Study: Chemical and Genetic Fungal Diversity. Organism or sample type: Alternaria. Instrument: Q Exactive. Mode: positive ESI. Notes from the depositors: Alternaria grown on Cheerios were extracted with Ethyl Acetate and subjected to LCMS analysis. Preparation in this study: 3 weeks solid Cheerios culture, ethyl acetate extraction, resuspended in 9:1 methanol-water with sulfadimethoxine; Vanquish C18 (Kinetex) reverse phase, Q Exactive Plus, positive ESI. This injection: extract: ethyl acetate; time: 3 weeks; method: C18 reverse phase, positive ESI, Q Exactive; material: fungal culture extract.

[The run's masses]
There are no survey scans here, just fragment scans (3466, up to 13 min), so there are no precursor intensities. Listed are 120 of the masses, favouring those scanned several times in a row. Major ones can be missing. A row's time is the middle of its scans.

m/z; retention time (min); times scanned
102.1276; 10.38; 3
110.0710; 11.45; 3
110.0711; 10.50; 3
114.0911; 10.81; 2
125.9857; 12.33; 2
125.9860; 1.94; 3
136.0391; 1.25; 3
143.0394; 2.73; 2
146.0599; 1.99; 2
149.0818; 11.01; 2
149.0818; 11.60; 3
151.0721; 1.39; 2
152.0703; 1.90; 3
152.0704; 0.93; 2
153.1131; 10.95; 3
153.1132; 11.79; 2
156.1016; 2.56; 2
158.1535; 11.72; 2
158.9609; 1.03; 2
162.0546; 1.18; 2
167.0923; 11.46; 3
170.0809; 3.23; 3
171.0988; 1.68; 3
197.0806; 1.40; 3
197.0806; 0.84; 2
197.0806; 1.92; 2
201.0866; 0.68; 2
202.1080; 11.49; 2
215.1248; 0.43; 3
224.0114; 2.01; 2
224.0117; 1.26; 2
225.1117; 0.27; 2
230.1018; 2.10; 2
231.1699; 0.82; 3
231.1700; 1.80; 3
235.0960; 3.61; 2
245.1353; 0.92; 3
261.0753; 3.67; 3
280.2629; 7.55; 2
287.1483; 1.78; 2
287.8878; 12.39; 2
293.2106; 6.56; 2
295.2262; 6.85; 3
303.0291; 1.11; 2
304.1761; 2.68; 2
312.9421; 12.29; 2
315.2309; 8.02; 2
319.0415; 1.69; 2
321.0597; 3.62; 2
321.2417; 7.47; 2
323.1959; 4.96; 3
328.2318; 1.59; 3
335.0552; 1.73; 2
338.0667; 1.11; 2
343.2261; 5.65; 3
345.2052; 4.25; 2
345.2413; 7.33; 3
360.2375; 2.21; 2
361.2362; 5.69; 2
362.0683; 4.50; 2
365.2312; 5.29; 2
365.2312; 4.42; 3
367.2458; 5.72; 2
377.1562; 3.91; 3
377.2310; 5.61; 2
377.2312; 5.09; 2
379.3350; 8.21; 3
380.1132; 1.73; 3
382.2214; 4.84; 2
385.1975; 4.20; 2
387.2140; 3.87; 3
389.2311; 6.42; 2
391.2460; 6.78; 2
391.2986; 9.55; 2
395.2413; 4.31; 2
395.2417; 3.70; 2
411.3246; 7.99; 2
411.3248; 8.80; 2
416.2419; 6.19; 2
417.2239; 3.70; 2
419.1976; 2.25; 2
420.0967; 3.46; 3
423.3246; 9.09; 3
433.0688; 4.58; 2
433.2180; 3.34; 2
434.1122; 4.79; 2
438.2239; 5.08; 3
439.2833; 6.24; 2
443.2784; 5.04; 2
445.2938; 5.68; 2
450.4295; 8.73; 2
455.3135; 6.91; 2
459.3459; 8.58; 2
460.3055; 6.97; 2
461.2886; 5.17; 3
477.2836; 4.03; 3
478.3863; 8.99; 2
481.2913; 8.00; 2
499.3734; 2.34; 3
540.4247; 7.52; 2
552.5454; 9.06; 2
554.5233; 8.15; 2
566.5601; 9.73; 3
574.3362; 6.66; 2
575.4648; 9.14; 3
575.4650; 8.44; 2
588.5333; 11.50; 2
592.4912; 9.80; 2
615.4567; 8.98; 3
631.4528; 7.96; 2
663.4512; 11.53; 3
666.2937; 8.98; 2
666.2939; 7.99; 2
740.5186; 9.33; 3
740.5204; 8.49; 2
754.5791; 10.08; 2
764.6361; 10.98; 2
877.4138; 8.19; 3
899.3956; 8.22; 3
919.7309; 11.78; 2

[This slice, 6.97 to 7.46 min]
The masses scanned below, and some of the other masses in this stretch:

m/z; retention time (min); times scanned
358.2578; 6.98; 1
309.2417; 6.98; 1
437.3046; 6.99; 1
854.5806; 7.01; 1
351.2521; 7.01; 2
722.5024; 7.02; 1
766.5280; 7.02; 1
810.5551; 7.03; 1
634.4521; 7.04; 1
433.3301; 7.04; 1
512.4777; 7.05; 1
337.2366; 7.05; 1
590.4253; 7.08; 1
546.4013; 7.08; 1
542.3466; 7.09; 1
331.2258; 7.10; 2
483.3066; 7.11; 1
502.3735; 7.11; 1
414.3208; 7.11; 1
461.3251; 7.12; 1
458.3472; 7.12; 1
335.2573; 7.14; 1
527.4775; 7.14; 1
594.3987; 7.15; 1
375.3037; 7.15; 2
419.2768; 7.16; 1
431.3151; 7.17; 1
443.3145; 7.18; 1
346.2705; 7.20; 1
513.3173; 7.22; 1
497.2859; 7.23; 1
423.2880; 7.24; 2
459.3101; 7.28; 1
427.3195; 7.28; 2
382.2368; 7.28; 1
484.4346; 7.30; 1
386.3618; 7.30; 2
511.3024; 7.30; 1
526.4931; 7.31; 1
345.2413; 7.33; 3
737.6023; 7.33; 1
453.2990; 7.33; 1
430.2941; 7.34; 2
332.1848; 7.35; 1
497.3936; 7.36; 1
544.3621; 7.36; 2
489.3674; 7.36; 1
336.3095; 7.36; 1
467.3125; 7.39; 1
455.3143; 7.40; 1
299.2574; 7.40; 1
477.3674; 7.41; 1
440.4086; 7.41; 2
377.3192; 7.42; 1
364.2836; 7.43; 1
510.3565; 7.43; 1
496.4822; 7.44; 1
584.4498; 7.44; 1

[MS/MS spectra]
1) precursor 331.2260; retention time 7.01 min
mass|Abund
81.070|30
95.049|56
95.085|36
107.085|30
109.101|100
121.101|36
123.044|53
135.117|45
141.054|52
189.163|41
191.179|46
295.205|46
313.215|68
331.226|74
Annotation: C21H31O3+; most likely C21H30O3 as [M+H]+. No structure assigned. Estimated probability 0.89. Likely class: Prenol lipids.
Peaks:
81.070 = C6H9+
95.049 = C6H7O+
95.085 = C7H11+
107.085 = C8H11+
109.101 = C8H13+
123.044 = C7H7O2+
135.117 = C10H15+
141.054 = C7H9O3+
189.163 = C14H21+
191.179 = C14H23+
295.205 = C21H27O+
313.215 = C21H29O2+
331.226 = C21H31O3+ (precursor)

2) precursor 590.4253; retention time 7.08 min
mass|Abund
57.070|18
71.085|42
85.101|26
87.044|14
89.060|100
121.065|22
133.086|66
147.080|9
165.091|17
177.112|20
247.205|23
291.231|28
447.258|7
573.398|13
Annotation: The ion is C31H60NO9+. Estimated probability 1.00. Likely class: Phenol ethers.
Peaks:
57.070 = C4H9+
71.085 = C5H11+
85.101 = C6H13+
87.044 = C4H7O2+
121.065 = C8H9O+
147.080 = C10H11O+
165.091 = C10H13O2+
247.205 = C17H27O+
291.231 = C19H31O2+
447.258 = C22H39O9+
573.398 = C31H57O9+

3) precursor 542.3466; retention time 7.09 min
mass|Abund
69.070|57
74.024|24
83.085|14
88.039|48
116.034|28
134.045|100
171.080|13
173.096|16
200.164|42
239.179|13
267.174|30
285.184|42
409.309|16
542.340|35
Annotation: Ion formula probably C32H48NO6+. Another ion of the same compound would help confirm this. Estimated probability 0.59.
Peaks:
69.070 = C5H9+
74.024 = C2H4NO2+
83.085 = C6H11+
88.039 = C3H6NO2+
116.034 = C4H6NO3+
134.045 = C4H8NO4+
171.080 = C12H11O+
173.096 = C12H13O+
200.164 = C11H22NO2+
239.179 = C18H23+
267.174 = C19H23O+
285.184 = C19H25O2+
409.309 = C28H41O2+

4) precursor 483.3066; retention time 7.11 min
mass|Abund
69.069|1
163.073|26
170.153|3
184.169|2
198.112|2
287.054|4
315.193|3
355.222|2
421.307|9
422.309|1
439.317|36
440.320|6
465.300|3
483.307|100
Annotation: C28H44NaO5+; most likely C28H44O5 as [M+Na]+. No structure assigned. Estimated probability 0.95.
Peaks:
69.069 = C5H9+
163.073 = C8H12NaO2+
315.193 = C18H28NaO3+
421.307 = C27H42NaO2+
439.317 = C27H44NaO3+
483.307 = C28H44NaO5+ (precursor)

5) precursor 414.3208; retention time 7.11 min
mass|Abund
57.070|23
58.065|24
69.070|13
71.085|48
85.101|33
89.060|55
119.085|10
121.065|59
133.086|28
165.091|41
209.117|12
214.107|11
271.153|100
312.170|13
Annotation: The ion is C23H44NO5+. Estimated probability 0.99.
Peaks:
57.070 = C4H9+
69.070 = C5H9+
71.085 = C5H11+
85.101 = C6H13+
119.085 = C9H11+
121.065 = C8H9O+
165.091 = C10H13O2+
209.117 = C12H17O3+
214.107 = C10H16NO4+
271.153 = C14H23O5+

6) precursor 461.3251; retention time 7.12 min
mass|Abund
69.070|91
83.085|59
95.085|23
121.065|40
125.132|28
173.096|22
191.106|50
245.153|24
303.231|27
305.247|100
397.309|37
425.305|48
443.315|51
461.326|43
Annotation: Elutes with scan 4, and together they fit one molecule, C28H44O5, as [M+Na]+ there and [M+H]+ here. That would make the ion C28H45O5+.
Peaks:
69.070 = C5H9+
83.085 = C6H11+
95.085 = C7H11+
121.065 = C8H9O+
125.132 = C9H17+
173.096 = C12H13O+
191.106 = C12H15O2+
245.153 = C16H21O2+
303.231 = C20H31O2+
305.247 = C20H33O2+
397.309 = C27H41O2+
425.305 = C28H41O3+
443.315 = C28H43O4+
461.326 = C28H45O5+ (precursor)

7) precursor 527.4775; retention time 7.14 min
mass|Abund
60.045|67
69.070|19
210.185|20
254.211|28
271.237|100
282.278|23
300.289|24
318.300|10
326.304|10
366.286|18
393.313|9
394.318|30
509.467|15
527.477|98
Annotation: Ion formula probably C31H63N2O4+. Estimated probability 0.84.
Peaks:
60.045 = C2H6NO+
69.070 = C5H9+
210.185 = C13H24NO+
254.211 = C15H28NO2+
271.237 = C15H31N2O2+
282.278 = C18H36NO+
300.289 = C18H38NO2+
318.300 = C18H40NO3+
326.304 = C20H40NO2+
509.467 = C31H61N2O3+
527.477 = C31H63N2O4+ (precursor)

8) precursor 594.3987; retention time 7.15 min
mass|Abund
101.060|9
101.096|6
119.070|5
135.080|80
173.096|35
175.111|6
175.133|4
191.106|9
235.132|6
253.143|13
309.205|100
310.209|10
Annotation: C33H56NO8+; most likely C33H52O8 as [M+NH4]+. No structure assigned. Estimated probability 0.99. Likely class: Benzene and substituted derivatives.
Chance of each structure for C33H52O8 [M+NH4]+:
CCCCOCCOCC(O)COc1ccc(C(C)(C)c2ccc(OCC(O)COCCOCCCC)cc2)cc1 (in silico) (21%)
other (79%)
Peaks:
101.060 = C5H9O2+
101.096 = C6H13O+
119.070 = C5H11O3+
135.080 = C9H11O+
173.096 = C12H13O+
175.111 = C12H15O+
175.133 = C9H19O3+
191.106 = C12H15O2+
235.132 = C14H19O3+
253.143 = C14H21O4+
309.205 = C18H29O4+

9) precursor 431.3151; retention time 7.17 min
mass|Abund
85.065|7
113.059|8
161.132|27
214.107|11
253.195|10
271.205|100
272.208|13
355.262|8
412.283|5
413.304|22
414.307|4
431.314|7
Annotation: The ion is C27H43O4+. Estimated probability 1.00. Likely class: Steroids and steroid derivatives.
Peaks:
85.065 = C5H9O+
113.059 = C6H9O2+
161.132 = C12H17+
253.195 = C19H25+
271.205 = C19H27O+
355.262 = C24H35O2+
413.304 = C27H41O3+
431.314 = C27H43O4+ (precursor)

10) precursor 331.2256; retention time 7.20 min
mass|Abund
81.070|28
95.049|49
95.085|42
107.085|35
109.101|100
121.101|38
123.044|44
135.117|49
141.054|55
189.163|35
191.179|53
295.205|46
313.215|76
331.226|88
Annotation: The ion is C21H31O3+. Estimated probability 1.00. Likely class: Prenol lipids.
Peaks:
81.070 = C6H9+
95.049 = C6H7O+
95.085 = C7H11+
107.085 = C8H11+
109.101 = C8H13+
123.044 = C7H7O2+
135.117 = C10H15+
141.054 = C7H9O3+
189.163 = C14H21+
191.179 = C14H23+
295.205 = C21H27O+
313.215 = C21H29O2+
331.226 = C21H31O3+ (precursor)

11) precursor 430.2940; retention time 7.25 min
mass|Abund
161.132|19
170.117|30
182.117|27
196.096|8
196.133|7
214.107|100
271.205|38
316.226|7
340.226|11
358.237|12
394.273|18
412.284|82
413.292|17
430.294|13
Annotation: Level 2: C26H39NO4 | [M+H]+ | CCC(C)c1c(O)c(C(=O)C2C3C(C)CC(C)CC3C=CC2C2(C)OC2C)c(O)n1C.
Peaks:
161.132 = C12H17+
170.117 = C9H16NO2+ (*c1c(O)c(C(C)CC)n(C)c1O)
182.117 = C10H16NO2+
196.096 = C10H14NO3+ (*C(=O)c1c(O)c(C(C)CC)n(C)c1O)
196.133 = C11H18NO2+
214.107 = C10H16NO4+
316.226 = C20H30NO2+
340.226 = C22H30NO2+
358.237 = C22H32NO3+ (*C1C=CC2CC(C)CC(C)C2C1C(=O)c1c(O)c(C(C)CC)n(C)c1O)
394.273 = C26H36NO2+
412.284 = C26H38NO3+
430.294 = C26H40NO4+ (precursor)

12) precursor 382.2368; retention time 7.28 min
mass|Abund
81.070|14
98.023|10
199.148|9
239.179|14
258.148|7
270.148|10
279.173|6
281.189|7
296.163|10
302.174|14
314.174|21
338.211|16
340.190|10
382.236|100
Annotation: The ion is C24H32NO3+. Estimated probability 1.00.
Peaks:
81.070 = C6H9+
98.023 = C4H4NO2+
199.148 = C15H19+
239.179 = C18H23+
258.148 = C16H20NO2+
270.148 = C17H20NO2+
279.173 = C20H23O+
281.189 = C20H25O+
296.163 = C19H22NO2+
302.174 = C18H24NO3+
314.174 = C19H24NO3+
338.211 = C22H28NO2+
340.190 = C21H26NO3+
382.236 = C24H32NO3+ (precursor)

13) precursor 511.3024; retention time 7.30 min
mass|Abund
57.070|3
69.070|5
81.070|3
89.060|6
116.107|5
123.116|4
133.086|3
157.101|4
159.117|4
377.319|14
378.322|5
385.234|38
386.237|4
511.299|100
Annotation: Low-mass fragments fit 159.117 C12H15+, 157.101 C12H13+, 133.086 C6H13O3+, 123.116 C9H15+, 116.107 C6H14NO+, 89.060 C4H9O2+, 81.070 C6H9+, 69.070 C5H9+, 57.070 C4H9+.

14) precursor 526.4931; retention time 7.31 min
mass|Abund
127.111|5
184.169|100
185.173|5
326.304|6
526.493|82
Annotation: C31H64N3O3+; most likely C31H63N3O3 as [M+H]+. No structure assigned. Estimated probability 0.70.
Chance of each structure for C31H63N3O3 [M+H]+:
CCCCCCCC(=O)NCCCNCCCCNC(=O)CCCCCCCCCCCCCCCO (in silico) (6%)
CCCCCCCCCCCCCC(O)CC(=O)NCCCCNCCCNC(=O)CCCCCCC (in silico) (4%)
other (90%)
Peaks:
127.111 = C8H15O+
184.169 = C11H22NO+
326.304 = C20H40NO2+
526.493 = C31H64N3O3+ (precursor)

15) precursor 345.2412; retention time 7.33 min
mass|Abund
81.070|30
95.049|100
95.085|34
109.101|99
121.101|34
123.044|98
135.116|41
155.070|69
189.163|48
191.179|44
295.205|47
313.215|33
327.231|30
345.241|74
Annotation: The ion is C22H33O3+. Estimated probability 1.00. Likely class: Prenol lipids.
Peaks:
81.070 = C6H9+
95.049 = C6H7O+
95.085 = C7H11+
109.101 = C8H13+
123.044 = C7H7O2+
135.116 = C10H15+
155.070 = C8H11O3+
189.163 = C14H21+
191.179 = C14H23+
295.205 = C21H27O+
313.215 = C21H29O2+
327.231 = C22H31O2+
345.241 = C22H33O3+ (precursor)

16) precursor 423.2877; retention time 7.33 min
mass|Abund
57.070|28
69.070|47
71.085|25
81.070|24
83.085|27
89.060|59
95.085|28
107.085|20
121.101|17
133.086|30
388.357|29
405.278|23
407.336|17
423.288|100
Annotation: The ion is C28H39O3+. This scan alone may not settle the call. Estimated probability 0.97.
Peaks:
57.070 = C4H9+
69.070 = C5H9+
71.085 = C5H11+
81.070 = C6H9+
83.085 = C6H11+
95.085 = C7H11+
107.085 = C8H11+
405.278 = C28H37O2+
423.288 = C28H39O3+ (precursor)

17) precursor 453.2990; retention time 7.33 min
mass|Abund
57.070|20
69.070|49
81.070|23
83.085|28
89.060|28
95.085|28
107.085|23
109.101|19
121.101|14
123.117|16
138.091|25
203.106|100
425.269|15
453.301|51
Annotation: C29H41O4+; most likely C29H40O4 as [M+H]+. No structure assigned. Estimated probability 0.84.
Chance of each structure for C29H40O4 [M+H]+:
dihydrocelastrol, Cc1c(O)c(O)cc2c1CC=C1C2(C)CCC2(C)C3CC(C)(C(=O)O)CCC3(C)CCC12C (42%)
CC(=CO)C1=CC=C2C(C)(CCC3(C)C4CC(C)(C(=O)O)CCC4(C)CCC23C)C1=CC=O (6%)
CCC1(C)CCC2(C)C3=CC=C4C(=CC(=O)C(O)=C4C)C3(C)CCC2(C)C1CC(C)C(=O)O (6%)
Cc1c(O)c(O)cc2c1C(C)C=C1C2(C)CCC2C3CC(C)(C(=O)O)CCC3(C)CCC12C (5%)
C=C(CCC(C)C1CCC2C3=C(C(=O)CC21C)C1(C)CCC(=O)C(C)C1C=C3)C(C)C(=O)O (in silico) (3%)
other (38%)
Peaks:
57.070 = C4H9+
69.070 = C5H9+
81.070 = C6H9+
83.085 = C6H11+
95.085 = C7H11+
107.085 = C8H11+
109.101 = C8H13+
123.117 = C9H15+
203.106 = C13H15O2+
425.269 = C27H37O4+
453.301 = C29H41O4+ (precursor)

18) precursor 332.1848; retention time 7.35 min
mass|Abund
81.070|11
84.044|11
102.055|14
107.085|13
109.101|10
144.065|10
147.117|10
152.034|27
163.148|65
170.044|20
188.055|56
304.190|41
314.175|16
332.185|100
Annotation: The ion is C19H26NO4+. Estimated probability 1.00.
Peaks:
81.070 = C6H9+
84.044 = C4H6NO+
102.055 = C4H8NO2+
107.085 = C8H11+
109.101 = C8H13+
144.065 = C6H10NO3+
147.117 = C11H15+
152.034 = C7H6NO3+
163.148 = C12H19+
170.044 = C7H8NO4+
304.190 = C18H26NO3+
314.175 = C19H24NO3+
332.185 = C19H26NO4+ (precursor)

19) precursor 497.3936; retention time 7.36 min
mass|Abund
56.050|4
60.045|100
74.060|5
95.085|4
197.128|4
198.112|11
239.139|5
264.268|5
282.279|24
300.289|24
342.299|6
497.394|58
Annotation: Level 4: C28H52N2O5 | [M+H]+.
Peaks:
56.050 = C3H6N+
60.045 = C2H6NO+
74.060 = C3H8NO+
95.085 = C7H11+
197.128 = C10H17N2O2+
198.112 = C10H16NO3+
239.139 = C12H19N2O3+
264.268 = C18H34N+
282.279 = C18H36NO+
300.289 = C18H38NO2+
342.299 = C20H40NO3+
497.394 = C28H53N2O5+ (precursor)

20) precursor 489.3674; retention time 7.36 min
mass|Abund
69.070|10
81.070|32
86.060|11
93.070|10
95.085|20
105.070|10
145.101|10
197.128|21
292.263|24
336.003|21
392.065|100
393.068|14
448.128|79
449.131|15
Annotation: Low-mass fragments fit 145.101 C11H13+, 105.070 C8H9+, 95.085 C7H11+, 93.070 C7H9+, 86.060 C4H8NO+, 81.070 C6H9+, 69.070 C5H9+.

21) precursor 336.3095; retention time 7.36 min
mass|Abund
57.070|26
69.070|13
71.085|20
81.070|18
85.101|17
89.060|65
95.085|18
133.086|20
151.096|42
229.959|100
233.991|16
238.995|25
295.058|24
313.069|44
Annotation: The ion is C18H42NO4+. Estimated probability 0.93.
Peaks:
57.070 = C4H9+
69.070 = C5H9+
71.085 = C5H11+
81.070 = C6H9+
85.101 = C6H13+
95.085 = C7H11+
151.096 = C6H15O4+

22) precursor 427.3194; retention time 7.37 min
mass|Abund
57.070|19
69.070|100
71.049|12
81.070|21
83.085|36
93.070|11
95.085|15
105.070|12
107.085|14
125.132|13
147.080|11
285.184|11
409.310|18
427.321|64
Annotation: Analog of Ergosterol peroxide (CC(C)C(C)C=CC(C)C1CCC2C1(C)CCC1C23C=CC2(CC(O)CCC12C)OO3); mass difference -2.0157, -H2. That gives C28H42O3 ([M+H]+). Treat the relationship as a lead only.
Peaks:
57.070 = C4H9+
69.070 = C5H9+
81.070 = C6H9+
83.085 = C6H11+
93.070 = C7H9+
95.085 = C7H11+
105.070 = C8H9+
107.085 = C8H11+
147.080 = C10H11O+
409.310 = C28H41O2+
427.321 = C28H43O3+ (precursor)

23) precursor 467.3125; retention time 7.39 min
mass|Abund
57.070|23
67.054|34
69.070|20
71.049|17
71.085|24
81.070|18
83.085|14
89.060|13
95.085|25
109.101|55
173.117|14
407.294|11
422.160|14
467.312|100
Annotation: Ion formula probably C28H44NaO4+. Estimated probability 0.63.
Chance of each structure for C28H44O4 [M+Na]+:
3beta,5alpha,9alpha-trihydroxyergosta-7,22-dien-6-one, CC(C)C(C)C=CC(C)C1CCC2C3=CC(=O)C4(O)CC(O)CCC4(C)C3(O)CCC21C (11%)
other (89%)
Peaks:
57.070 = C4H9+
67.054 = C5H7+
69.070 = C5H9+
71.049 = C4H7O+
71.085 = C5H11+
81.070 = C6H9+
83.085 = C6H11+
95.085 = C7H11+
109.101 = C8H13+
173.117 = C9H17O3+
407.294 = C28H39O2+
467.312 = C28H44NaO4+ (precursor)

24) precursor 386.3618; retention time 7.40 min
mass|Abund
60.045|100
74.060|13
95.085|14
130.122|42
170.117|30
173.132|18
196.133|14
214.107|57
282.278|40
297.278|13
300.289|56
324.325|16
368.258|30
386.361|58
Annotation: The ion is C23H48NO3+. Estimated probability 0.96.
Peaks:
60.045 = C2H6NO+
74.060 = C3H8NO+
95.085 = C7H11+
130.122 = C7H16NO+
170.117 = C9H16NO2+
173.132 = C13H17+
282.278 = C18H36NO+
297.278 = C19H37O2+
300.289 = C18H38NO2+
324.325 = C21H42NO+
386.361 = C23H48NO3+ (precursor)

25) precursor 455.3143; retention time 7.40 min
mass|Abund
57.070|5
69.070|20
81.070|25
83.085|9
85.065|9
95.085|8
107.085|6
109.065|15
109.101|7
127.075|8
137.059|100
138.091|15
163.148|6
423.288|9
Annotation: The ion is C29H43O4+. Estimated probability 0.99.
Peaks:
57.070 = C4H9+
69.070 = C5H9+
81.070 = C6H9+
83.085 = C6H11+
85.065 = C5H9O+
95.085 = C7H11+
107.085 = C8H11+
109.065 = C7H9O+
109.101 = C8H13+
127.075 = C7H11O2+
137.059 = C8H9O2+
163.148 = C12H19+
423.288 = C28H39O3+

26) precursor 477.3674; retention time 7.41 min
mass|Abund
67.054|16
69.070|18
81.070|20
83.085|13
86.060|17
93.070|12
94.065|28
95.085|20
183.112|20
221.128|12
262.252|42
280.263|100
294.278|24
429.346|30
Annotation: Ion formula probably C28H49N2O4+. Estimated probability 0.77.
Peaks:
67.054 = C5H7+
69.070 = C5H9+
81.070 = C6H9+
83.085 = C6H11+
86.060 = C4H8NO+
93.070 = C7H9+
94.065 = C6H8N+
95.085 = C7H11+
183.112 = C9H15N2O2+
221.128 = C12H17N2O2+
262.252 = C18H32N+
280.263 = C18H34NO+
294.278 = C19H36NO+
429.346 = C27H45N2O2+

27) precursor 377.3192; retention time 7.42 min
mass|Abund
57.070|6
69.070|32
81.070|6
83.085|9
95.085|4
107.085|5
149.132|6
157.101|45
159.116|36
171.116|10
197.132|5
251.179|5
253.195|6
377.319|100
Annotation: The ion is C28H41+. Estimated probability 0.99.
Chance of each structure for C28H44O2 [M+H-2H2O]+:
CC1=C(C=CC2=CCCC3(C)C2CCC3C(C)C=CC(C)C(C)C)CC(O)CC1O (6%)
CC(C)C(C)C=CC(C)C1CCC2C3=C(CCC21C)C1(C)CCC(O)CC1(O)C=C3 (in silico) (5%)
other (89%)
Peaks:
57.070 = C4H9+
69.070 = C5H9+
81.070 = C6H9+
83.085 = C6H11+
95.085 = C7H11+
107.085 = C8H11+
149.132 = C11H17+
157.101 = C12H13+
159.116 = C12H15+
171.116 = C13H15+
197.132 = C15H17+
251.179 = C19H23+
253.195 = C19H25+
377.319 = C28H41+ (precursor)

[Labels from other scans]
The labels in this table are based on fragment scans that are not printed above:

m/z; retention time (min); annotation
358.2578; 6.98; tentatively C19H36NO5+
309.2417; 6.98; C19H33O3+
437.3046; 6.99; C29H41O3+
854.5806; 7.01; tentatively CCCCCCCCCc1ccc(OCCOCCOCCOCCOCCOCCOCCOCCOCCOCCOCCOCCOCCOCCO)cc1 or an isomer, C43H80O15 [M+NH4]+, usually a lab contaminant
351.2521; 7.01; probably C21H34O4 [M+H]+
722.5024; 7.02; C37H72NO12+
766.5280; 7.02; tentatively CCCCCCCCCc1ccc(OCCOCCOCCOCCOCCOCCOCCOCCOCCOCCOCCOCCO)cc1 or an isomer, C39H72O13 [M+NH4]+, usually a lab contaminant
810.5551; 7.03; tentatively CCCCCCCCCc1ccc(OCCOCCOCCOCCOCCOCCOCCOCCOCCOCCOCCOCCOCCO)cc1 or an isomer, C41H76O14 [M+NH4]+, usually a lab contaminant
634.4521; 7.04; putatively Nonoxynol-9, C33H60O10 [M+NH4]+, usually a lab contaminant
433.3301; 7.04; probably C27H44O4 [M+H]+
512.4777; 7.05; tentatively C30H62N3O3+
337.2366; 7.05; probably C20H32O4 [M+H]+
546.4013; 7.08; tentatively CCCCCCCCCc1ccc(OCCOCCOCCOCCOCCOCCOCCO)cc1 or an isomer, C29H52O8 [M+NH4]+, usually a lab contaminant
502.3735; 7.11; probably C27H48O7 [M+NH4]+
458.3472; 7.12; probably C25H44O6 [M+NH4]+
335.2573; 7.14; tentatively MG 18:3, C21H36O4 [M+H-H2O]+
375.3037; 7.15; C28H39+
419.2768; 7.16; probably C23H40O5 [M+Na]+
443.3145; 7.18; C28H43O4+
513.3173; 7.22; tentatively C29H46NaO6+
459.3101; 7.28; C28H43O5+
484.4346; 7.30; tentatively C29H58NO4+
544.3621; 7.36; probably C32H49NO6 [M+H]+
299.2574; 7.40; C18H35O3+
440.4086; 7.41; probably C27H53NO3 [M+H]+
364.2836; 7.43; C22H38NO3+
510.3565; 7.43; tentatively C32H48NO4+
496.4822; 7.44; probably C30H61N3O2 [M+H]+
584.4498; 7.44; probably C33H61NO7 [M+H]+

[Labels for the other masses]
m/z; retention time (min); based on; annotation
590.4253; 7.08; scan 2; C31H60NO9+
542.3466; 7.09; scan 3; tentatively C32H48NO6+
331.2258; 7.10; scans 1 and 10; probably C21H30O3 [M+H]+
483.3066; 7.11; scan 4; probably C28H44O5 [M+Na]+
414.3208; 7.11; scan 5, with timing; probably [M+NH4]+ of the molecule that gives 419.2768 (C23H40O5)
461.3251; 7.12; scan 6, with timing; probably [M+H]+ of the molecule that gives 483.3066 (C28H44O5)
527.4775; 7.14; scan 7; tentatively C31H63N2O4+
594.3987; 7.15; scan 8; probably C33H52O8 [M+NH4]+
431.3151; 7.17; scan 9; C27H43O4+
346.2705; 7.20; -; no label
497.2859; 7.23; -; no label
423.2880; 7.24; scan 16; probably C28H39O3+
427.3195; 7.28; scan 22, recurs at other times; probably C28H42O3 [M+H]+ (perhaps background, or a peak's tail)
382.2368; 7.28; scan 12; C24H32NO3+
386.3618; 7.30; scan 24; C23H48NO3+
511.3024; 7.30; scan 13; no label
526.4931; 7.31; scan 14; probably C31H63N3O3 [M+H]+
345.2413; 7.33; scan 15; C22H33O3+
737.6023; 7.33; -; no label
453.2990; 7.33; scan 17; probably C29H40O4 [M+H]+
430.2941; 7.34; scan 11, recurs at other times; putatively CCC(C)c1c(O)c(C(=O)C2C3C(C)CC(C)CC3C=CC2C2(C)OC2C)c(O)n1C, C26H39NO4 [M+H]+ (perhaps background, or a peak's tail)
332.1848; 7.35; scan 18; C19H26NO4+
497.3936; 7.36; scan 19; probably C28H52N2O5 [M+H]+
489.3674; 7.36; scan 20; no label
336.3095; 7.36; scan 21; C18H42NO4+
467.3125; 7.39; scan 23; tentatively C28H44NaO4+
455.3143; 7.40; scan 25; C29H43O4+
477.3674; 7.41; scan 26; tentatively C28H49N2O4+
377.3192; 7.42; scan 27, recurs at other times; C28H41+ (perhaps background, or a peak's tail)

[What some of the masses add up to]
- At 7.11 min, 2 masses probably come from one molecule, C28H44O5: 483.3066 [M+Na]+ and 461.3251 [M+H]+.
- At 7.16 min, 2 masses probably come from one molecule, C23H40O5: 419.2768 [M+Na]+ and 414.3208 [M+NH4]+.